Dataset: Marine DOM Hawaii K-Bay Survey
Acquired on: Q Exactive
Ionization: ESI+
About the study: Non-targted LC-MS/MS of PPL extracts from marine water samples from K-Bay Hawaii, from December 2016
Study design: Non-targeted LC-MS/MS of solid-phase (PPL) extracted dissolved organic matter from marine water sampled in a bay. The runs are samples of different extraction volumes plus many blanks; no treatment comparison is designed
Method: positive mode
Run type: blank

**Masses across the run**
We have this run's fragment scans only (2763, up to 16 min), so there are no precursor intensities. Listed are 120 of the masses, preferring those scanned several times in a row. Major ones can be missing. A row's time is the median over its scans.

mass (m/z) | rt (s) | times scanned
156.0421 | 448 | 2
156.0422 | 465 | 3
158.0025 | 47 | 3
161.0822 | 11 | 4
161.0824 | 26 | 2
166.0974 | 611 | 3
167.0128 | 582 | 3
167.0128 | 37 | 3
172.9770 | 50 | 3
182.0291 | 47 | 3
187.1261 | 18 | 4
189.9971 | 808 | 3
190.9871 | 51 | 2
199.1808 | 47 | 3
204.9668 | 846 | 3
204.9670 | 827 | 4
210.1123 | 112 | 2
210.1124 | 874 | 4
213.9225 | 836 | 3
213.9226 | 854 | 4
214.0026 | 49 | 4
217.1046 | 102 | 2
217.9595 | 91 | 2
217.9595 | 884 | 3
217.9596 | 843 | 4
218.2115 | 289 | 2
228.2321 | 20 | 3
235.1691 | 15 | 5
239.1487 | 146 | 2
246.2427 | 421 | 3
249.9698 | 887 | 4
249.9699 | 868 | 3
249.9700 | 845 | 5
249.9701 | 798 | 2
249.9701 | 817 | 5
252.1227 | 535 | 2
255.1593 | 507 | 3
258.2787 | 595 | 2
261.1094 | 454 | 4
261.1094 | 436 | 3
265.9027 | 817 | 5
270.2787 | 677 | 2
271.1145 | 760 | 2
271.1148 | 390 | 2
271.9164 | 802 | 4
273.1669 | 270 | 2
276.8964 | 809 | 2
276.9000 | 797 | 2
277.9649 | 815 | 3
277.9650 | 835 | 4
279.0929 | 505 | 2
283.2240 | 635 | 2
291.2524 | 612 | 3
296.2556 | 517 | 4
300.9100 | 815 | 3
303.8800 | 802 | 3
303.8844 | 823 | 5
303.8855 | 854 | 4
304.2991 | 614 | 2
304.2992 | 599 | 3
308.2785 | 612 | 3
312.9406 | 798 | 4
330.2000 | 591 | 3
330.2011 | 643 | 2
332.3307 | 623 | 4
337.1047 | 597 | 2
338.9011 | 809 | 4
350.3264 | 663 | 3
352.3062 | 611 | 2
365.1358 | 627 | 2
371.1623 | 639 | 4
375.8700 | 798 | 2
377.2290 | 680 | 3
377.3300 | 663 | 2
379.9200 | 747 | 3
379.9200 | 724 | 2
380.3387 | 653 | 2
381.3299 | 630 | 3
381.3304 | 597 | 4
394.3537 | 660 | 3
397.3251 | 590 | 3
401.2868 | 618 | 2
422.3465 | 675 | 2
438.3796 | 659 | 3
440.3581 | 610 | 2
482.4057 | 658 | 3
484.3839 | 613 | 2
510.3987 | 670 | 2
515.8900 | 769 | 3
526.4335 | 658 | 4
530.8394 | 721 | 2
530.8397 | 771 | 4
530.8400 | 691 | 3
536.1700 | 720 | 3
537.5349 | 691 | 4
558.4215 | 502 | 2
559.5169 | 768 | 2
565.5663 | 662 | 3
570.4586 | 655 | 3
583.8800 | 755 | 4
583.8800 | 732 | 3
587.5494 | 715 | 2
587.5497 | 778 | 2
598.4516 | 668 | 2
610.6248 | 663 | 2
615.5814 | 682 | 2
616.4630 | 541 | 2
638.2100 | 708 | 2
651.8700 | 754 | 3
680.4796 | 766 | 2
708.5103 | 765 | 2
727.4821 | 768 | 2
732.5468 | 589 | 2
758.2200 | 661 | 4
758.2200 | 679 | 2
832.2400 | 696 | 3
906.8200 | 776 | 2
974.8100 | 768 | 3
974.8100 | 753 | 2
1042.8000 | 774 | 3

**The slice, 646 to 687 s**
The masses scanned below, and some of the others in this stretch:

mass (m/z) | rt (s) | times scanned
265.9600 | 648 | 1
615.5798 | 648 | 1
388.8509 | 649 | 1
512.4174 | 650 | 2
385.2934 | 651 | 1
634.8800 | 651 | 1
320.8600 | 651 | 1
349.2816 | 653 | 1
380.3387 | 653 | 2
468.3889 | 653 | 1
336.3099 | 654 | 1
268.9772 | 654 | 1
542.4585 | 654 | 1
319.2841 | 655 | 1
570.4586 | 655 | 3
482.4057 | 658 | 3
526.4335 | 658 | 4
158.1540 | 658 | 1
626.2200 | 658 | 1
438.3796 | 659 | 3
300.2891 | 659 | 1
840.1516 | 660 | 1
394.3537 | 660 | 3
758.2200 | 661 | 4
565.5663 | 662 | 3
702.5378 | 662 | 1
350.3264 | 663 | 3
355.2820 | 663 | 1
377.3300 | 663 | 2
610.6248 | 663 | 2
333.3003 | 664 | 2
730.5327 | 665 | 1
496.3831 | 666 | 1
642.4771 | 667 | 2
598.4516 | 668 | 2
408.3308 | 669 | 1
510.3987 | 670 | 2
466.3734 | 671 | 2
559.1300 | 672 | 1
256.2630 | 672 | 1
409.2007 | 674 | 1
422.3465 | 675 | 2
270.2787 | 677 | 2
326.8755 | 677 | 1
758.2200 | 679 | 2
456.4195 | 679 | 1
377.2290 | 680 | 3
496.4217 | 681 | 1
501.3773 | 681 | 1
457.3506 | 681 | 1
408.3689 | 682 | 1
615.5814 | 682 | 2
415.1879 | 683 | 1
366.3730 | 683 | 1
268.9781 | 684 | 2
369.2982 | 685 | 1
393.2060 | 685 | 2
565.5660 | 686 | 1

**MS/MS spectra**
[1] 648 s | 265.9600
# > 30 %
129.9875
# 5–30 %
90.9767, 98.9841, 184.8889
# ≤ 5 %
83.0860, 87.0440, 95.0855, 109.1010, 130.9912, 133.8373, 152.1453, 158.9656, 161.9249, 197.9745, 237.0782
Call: Reads as inorganic or metal-containing ion. (p = 0.80)

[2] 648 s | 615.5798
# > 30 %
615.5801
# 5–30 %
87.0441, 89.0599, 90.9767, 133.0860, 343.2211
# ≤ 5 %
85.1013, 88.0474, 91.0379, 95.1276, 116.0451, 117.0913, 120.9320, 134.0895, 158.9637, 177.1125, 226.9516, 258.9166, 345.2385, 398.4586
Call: [M+Na]+ of C38H76N2O2; a weak lead is CCCCCCCCCCCCCCCCCC(=O)NCCNC(=O)CCCCCCCCCCCCCCCCC or something close to it. This ion alone may not settle the call. (p = 0.64).
Peak assignments: 85.1013 = C6H13+; 87.0441 = C4H7O2+; 117.0913 = C6H13O2+; 615.5801 = C38H76N2NaO2+ precursor

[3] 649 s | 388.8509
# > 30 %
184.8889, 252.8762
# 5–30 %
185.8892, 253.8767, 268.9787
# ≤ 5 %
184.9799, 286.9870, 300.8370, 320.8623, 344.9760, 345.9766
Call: Reads as inorganic or metal-containing ion. (p = 0.80)

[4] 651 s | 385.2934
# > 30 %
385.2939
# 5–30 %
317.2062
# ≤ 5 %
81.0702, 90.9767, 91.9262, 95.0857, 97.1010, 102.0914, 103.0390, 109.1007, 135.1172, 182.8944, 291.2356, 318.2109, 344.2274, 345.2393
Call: Tentative composition C20H42NaO5+. This ion alone may not settle the call.

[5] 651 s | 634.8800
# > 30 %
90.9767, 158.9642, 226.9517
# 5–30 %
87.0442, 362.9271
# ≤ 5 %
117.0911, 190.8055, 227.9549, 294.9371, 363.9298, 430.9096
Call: Reads as salt cluster ion. (p = 0.80)

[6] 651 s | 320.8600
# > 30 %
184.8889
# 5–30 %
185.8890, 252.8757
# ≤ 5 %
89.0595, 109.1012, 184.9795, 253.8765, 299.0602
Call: Reads as inorganic or metal-containing ion. (p = 0.80)

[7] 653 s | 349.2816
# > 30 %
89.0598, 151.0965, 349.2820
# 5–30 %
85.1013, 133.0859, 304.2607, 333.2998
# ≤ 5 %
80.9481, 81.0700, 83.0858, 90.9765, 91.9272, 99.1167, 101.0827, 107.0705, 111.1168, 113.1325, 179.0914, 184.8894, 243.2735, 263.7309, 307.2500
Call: Neutral losses: CH3NO to 304.2607.

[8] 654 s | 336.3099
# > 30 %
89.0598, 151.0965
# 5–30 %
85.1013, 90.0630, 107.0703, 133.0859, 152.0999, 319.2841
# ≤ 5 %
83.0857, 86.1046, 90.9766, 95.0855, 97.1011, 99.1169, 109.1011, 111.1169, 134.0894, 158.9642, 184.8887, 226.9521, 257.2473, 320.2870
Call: [M+NH4]+ of C18H38O4; probably Triethylene Glycol Monododecyl Ether, CCCCCCCCCCCCOCCOCCOCCO or a near isomer. (p = 0.72).
Peak assignments: 85.1013 = C6H13+; 107.0703 = C4H11O3+; 151.0965 = C6H15O4+; 319.2841 = C18H39O4+

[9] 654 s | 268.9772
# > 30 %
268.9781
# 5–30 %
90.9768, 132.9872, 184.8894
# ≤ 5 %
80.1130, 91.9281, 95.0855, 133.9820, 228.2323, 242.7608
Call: Reads as inorganic or metal-containing ion. (p = 0.80)

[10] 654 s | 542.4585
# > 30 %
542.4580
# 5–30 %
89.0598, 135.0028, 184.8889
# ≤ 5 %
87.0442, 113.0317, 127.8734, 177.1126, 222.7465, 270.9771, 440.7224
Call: Not annotated.

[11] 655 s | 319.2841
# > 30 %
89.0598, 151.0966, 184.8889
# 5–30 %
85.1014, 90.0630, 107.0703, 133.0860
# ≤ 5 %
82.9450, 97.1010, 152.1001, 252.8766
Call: Appears at about the same time as scan 8, and the two masses fit one molecule, C18H38O4, as [M+NH4]+ there and [M+H]+ here. [M+H]+ of C18H38O4; a weak lead is Triethylene Glycol Monododecyl Ether, CCCCCCCCCCCCOCCOCCOCCO or something close to it. (p = 0.69). Likely class: Organooxygen compounds.
Peak assignments: 85.1014 = C6H13+; 107.0703 = C4H11O3+; 151.0966 = C6H15O4+

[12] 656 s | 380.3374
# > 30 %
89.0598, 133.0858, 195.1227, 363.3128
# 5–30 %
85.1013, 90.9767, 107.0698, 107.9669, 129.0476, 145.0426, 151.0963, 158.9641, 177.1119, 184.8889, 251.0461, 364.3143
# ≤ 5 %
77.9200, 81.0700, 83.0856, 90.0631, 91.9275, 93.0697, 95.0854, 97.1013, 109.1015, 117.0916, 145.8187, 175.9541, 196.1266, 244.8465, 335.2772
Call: [M+NH4]+ of C20H42O5; probably 3,6,9,12-Tetraoxatetracosan-1-ol, CCCCCCCCCCCCOCCOCCOCCOCCO or a near isomer. (p = 0.79). Likely class: Organooxygen compounds.
Peak assignments: 85.1013 = C6H13+; 107.0698 = C4H11O3+; 151.0963 = C6H15O4+; 195.1227 = C8H19O5+; 363.3128 = C20H43O5+

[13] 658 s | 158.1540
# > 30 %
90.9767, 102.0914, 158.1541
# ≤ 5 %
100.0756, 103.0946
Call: Likely formula C9H19NO ([M+H]+, ion C9H20NO+).

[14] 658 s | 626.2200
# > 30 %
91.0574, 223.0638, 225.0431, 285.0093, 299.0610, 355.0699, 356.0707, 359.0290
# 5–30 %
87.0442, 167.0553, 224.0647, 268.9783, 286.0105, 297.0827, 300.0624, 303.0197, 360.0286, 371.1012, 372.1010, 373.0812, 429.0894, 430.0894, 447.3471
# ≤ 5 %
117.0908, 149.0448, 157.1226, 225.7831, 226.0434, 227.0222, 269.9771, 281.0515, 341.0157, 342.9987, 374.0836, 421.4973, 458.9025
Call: Reads as siloxane background ion. (p = 0.95)

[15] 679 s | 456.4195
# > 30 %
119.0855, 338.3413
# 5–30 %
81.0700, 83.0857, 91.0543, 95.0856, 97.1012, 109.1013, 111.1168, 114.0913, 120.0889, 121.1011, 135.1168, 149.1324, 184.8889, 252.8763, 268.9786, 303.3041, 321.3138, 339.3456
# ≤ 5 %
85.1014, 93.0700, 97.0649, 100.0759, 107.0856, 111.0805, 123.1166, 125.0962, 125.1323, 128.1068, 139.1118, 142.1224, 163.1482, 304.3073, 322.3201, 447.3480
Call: Likely formula C31H53NO ([M+H]+, ion C31H54NO+). (p = 0.80).
Peak assignments: 81.0700 = C6H9+; 83.0857 = C6H11+; 91.0543 = C7H7+; 95.0856 = C7H11+; 97.1012 = C7H13+; 107.0856 = C8H11+; 109.1013 = C8H13+; 111.1168 = C8H15+; 114.0913 = C6H12NO+; 119.0855 = C9H11+; 121.1011 = C9H13+; 123.1166 = C9H15+; 125.0962 = C8H13O+; 128.1068 = C7H14NO+; 135.1168 = C10H15+; 149.1324 = C11H17+; 303.3041 = C22H39+; 321.3138 = C22H41O+; 338.3413 = C22H44NO+

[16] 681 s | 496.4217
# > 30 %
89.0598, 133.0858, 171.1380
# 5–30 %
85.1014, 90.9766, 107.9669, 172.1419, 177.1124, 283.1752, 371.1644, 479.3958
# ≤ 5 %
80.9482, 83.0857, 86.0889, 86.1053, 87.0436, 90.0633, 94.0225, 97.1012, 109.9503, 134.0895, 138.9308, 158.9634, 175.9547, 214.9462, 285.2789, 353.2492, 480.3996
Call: [M+NH4]+ of C26H54O7; a weak lead is 3,6,9,12,15,18-Hexaoxadotriacontan-1-ol, CCCCCCCCCCCCCCOCCOCCOCCOCCOCCOCCO or something close to it. (p = 0.55).
Peak assignments: 85.1014 = C6H13+; 97.1012 = C7H13+; 171.1380 = C10H19O2+; 283.1752 = C12H27O7+; 479.3958 = C26H55O7+

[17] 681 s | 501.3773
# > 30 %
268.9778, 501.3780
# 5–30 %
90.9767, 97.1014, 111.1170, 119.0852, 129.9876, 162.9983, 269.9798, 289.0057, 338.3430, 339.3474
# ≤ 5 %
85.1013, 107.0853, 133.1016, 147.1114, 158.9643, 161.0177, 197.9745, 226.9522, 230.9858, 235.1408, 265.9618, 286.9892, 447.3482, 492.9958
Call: Appears at about the same time as scan 16, and together they fit one molecule, C26H54O7, as [M+NH4]+ there and [M+Na]+ here. The ion is then C26H54NaO7+.

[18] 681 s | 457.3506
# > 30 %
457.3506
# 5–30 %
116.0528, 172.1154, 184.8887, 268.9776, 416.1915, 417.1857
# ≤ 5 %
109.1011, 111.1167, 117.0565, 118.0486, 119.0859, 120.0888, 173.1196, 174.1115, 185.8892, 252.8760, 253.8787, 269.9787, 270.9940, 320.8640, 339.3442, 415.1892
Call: Composition C24H50NaO6+; not identified further. This ion alone may not settle the call.

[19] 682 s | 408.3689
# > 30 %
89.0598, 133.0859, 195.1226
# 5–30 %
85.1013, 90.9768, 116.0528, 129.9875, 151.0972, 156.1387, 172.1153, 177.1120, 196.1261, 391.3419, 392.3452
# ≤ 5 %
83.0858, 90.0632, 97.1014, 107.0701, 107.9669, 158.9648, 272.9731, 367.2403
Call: [M+NH4]+ of C22H46O5; a weak lead is 2-[2-[2-(2-tetradecoxyethoxy)ethoxy]ethoxy]ethanol, CCCCCCCCCCCCCCOCCOCCOCCOCCO or something close to it. (p = 0.67). Likely class: Organooxygen compounds.
Peak assignments: 85.1013 = C6H13+; 151.0972 = C6H15O4+; 156.1387 = C9H18NO+; 195.1226 = C8H19O5+; 391.3419 = C22H47O5+

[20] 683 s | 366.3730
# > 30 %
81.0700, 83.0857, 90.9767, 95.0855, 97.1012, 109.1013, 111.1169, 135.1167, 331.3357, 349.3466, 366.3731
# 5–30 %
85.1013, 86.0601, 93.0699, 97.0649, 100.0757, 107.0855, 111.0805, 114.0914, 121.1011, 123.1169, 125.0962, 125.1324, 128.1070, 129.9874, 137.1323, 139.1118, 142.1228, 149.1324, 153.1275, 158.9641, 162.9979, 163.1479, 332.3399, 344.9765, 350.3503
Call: Likely formula C24H47NO ([M+H]+, ion C24H48NO+). (p = 0.92).
Peak assignments: 81.0700 = C6H9+; 83.0857 = C6H11+; 85.1013 = C6H13+; 86.0601 = C4H8NO+; 93.0699 = C7H9+; 95.0855 = C7H11+; 97.0649 = C6H9O+; 97.1012 = C7H13+; 100.0757 = C5H10NO+; 107.0855 = C8H11+; 109.1013 = C8H13+; 111.0805 = C7H11O+; 111.1169 = C8H15+; 114.0914 = C6H12NO+; 121.1011 = C9H13+; 123.1169 = C9H15+; 125.0962 = C8H13O+; 125.1324 = C9H17+; 128.1070 = C7H14NO+; 135.1167 = C10H15+; 137.1323 = C10H17+; 139.1118 = C9H15O+; 142.1228 = C8H16NO+; 149.1324 = C11H17+; 153.1275 = C10H17O+; 163.1479 = C12H19+; 331.3357 = C24H43+; 349.3466 = C24H45O+; 366.3731 = C24H48NO+ precursor

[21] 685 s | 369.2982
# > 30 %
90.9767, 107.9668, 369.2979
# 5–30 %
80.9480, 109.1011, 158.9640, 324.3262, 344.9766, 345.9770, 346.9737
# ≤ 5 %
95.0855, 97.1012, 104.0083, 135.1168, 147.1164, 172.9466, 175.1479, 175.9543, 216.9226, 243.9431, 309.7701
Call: Tentative composition C20H42NaO4+. This ion alone may not settle the call. Some main peaks are unassigned, so the spectrum may be mixed.

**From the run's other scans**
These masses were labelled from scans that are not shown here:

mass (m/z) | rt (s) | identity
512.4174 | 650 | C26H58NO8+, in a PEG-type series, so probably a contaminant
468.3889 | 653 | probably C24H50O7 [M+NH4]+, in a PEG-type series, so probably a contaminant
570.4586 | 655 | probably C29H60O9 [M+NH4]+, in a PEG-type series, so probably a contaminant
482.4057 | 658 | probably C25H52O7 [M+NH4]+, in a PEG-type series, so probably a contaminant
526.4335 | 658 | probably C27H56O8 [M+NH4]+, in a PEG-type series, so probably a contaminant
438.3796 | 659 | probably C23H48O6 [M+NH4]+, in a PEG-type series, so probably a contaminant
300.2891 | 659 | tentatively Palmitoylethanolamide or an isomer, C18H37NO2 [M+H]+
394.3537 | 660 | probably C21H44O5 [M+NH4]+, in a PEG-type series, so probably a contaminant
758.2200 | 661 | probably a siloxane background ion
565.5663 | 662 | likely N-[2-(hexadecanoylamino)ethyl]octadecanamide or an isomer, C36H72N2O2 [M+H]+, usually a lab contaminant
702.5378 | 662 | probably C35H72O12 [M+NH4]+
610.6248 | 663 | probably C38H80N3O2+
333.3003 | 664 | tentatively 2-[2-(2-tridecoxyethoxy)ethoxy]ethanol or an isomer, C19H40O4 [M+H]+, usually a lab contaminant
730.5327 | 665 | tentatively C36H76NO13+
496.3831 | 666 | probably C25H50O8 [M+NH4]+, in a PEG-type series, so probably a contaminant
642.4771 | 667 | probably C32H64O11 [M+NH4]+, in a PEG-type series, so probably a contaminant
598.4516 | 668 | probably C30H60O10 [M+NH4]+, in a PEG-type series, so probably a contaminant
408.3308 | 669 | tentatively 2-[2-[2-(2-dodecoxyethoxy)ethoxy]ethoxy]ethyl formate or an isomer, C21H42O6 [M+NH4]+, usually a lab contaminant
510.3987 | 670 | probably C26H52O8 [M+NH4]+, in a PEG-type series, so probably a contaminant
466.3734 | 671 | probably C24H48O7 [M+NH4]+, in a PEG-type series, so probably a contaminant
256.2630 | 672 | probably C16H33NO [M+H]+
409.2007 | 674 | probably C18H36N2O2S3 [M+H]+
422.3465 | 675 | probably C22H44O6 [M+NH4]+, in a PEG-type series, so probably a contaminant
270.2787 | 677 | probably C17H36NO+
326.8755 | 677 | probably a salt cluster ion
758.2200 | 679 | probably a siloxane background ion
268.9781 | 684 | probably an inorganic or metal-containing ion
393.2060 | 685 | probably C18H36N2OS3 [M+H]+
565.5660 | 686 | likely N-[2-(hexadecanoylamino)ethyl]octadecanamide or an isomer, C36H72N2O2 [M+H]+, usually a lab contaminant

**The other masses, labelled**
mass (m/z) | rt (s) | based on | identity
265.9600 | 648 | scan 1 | probably an inorganic or metal-containing ion
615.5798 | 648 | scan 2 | tentatively CCCCCCCCCCCCCCCCCC(=O)NCCNC(=O)CCCCCCCCCCCCCCCCC or an isomer, C38H76N2O2 [M+Na]+, usually a lab contaminant
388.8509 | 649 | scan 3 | probably an inorganic or metal-containing ion
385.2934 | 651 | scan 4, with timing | probably [M+Na]+ of the molecule that gives 380.3387 (likely 3,6,9,12-Tetraoxatetracosan-1-ol or an isomer), usually a lab contaminant
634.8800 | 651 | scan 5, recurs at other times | probably a salt cluster ion (perhaps background, or a peak's tail)
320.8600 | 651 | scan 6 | probably an inorganic or metal-containing ion
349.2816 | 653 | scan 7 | no label
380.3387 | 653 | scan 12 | likely 3,6,9,12-Tetraoxatetracosan-1-ol or an isomer, C20H42O5 [M+NH4]+, usually a lab contaminant
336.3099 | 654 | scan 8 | likely Triethylene Glycol Monododecyl Ether or an isomer, C18H38O4 [M+NH4]+, usually a lab contaminant
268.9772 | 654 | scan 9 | probably an inorganic or metal-containing ion
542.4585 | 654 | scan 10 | no label
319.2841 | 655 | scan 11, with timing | probably [M+H]+ of the molecule that gives 336.3099 (likely Triethylene Glycol Monododecyl Ether or an isomer), usually a lab contaminant
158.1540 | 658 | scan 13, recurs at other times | probably C9H19NO [M+H]+ (perhaps background, or a peak's tail)
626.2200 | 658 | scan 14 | probably a siloxane background ion
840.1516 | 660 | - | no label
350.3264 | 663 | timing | probably [M+NH4]+ of the molecule that gives 333.3003 (tentatively 2-[2-(2-tridecoxyethoxy)ethoxy]ethanol or an isomer), usually a lab contaminant
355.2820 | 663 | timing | probably [M+Na]+ of the molecule that gives 333.3003 (tentatively 2-[2-(2-tridecoxyethoxy)ethoxy]ethanol or an isomer), usually a lab contaminant
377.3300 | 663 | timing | probably [M+H]+ of the molecule that gives 394.3537 (C21H44O5), in a PEG-type series, so probably a contaminant
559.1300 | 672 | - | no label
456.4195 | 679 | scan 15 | probably C31H53NO [M+H]+
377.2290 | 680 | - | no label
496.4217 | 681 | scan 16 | tentatively 3,6,9,12,15,18-Hexaoxadotriacontan-1-ol or an isomer, C26H54O7 [M+NH4]+, usually a lab contaminant
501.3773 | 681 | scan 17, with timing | probably [M+Na]+ of the molecule that gives 496.4217 (tentatively 3,6,9,12,15,18-Hexaoxadotriacontan-1-ol or an isomer), usually a lab contaminant
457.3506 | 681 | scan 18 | probably C24H50NaO6+
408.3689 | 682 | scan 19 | tentatively 2-[2-[2-(2-tetradecoxyethoxy)ethoxy]ethoxy]ethanol or an isomer, C22H46O5 [M+NH4]+, usually a lab contaminant
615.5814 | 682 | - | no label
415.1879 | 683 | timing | probably [M+Na]+ of the molecule that gives 393.2060 (C18H36N2OS3)
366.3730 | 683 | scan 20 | probably C24H47NO [M+H]+
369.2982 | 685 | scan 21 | tentatively C20H42NaO4+ (the spectrum may be mixed)

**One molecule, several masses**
- At 653 s, 2 masses probably come from one molecule, likely 3,6,9,12-Tetraoxatetracosan-1-ol or an isomer (C20H42O5), usually a lab contaminant: 380.3387 [M+NH4]+ and 385.2934 [M+Na]+.
- At 654 s, 2 masses probably come from one molecule, likely Triethylene Glycol Monododecyl Ether or an isomer (C18H38O4), usually a lab contaminant: 336.3099 [M+NH4]+ and 319.2841 [M+H]+.
- At 660 s, 2 masses probably come from one molecule, C21H44O5, in a PEG-type series, so probably a contaminant: 394.3537 [M+NH4]+ and 377.3300 [M+H]+.
- At 664 s, 3 masses probably come from one molecule, tentatively 2-[2-(2-tridecoxyethoxy)ethoxy]ethanol or an isomer (C19H40O4), usually a lab contaminant: 333.3003 [M+H]+, 355.2820 [M+Na]+ and 350.3264 [M+NH4]+.
- At 681 s, 2 masses probably come from one molecule, tentatively 3,6,9,12,15,18-Hexaoxadotriacontan-1-ol or an isomer (C26H54O7), usually a lab contaminant: 496.4217 [M+NH4]+ and 501.3773 [M+Na]+.
- At 685 s, 2 masses probably come from one molecule, C18H36N2OS3: 393.2060 [M+H]+ and 415.1879 [M+Na]+.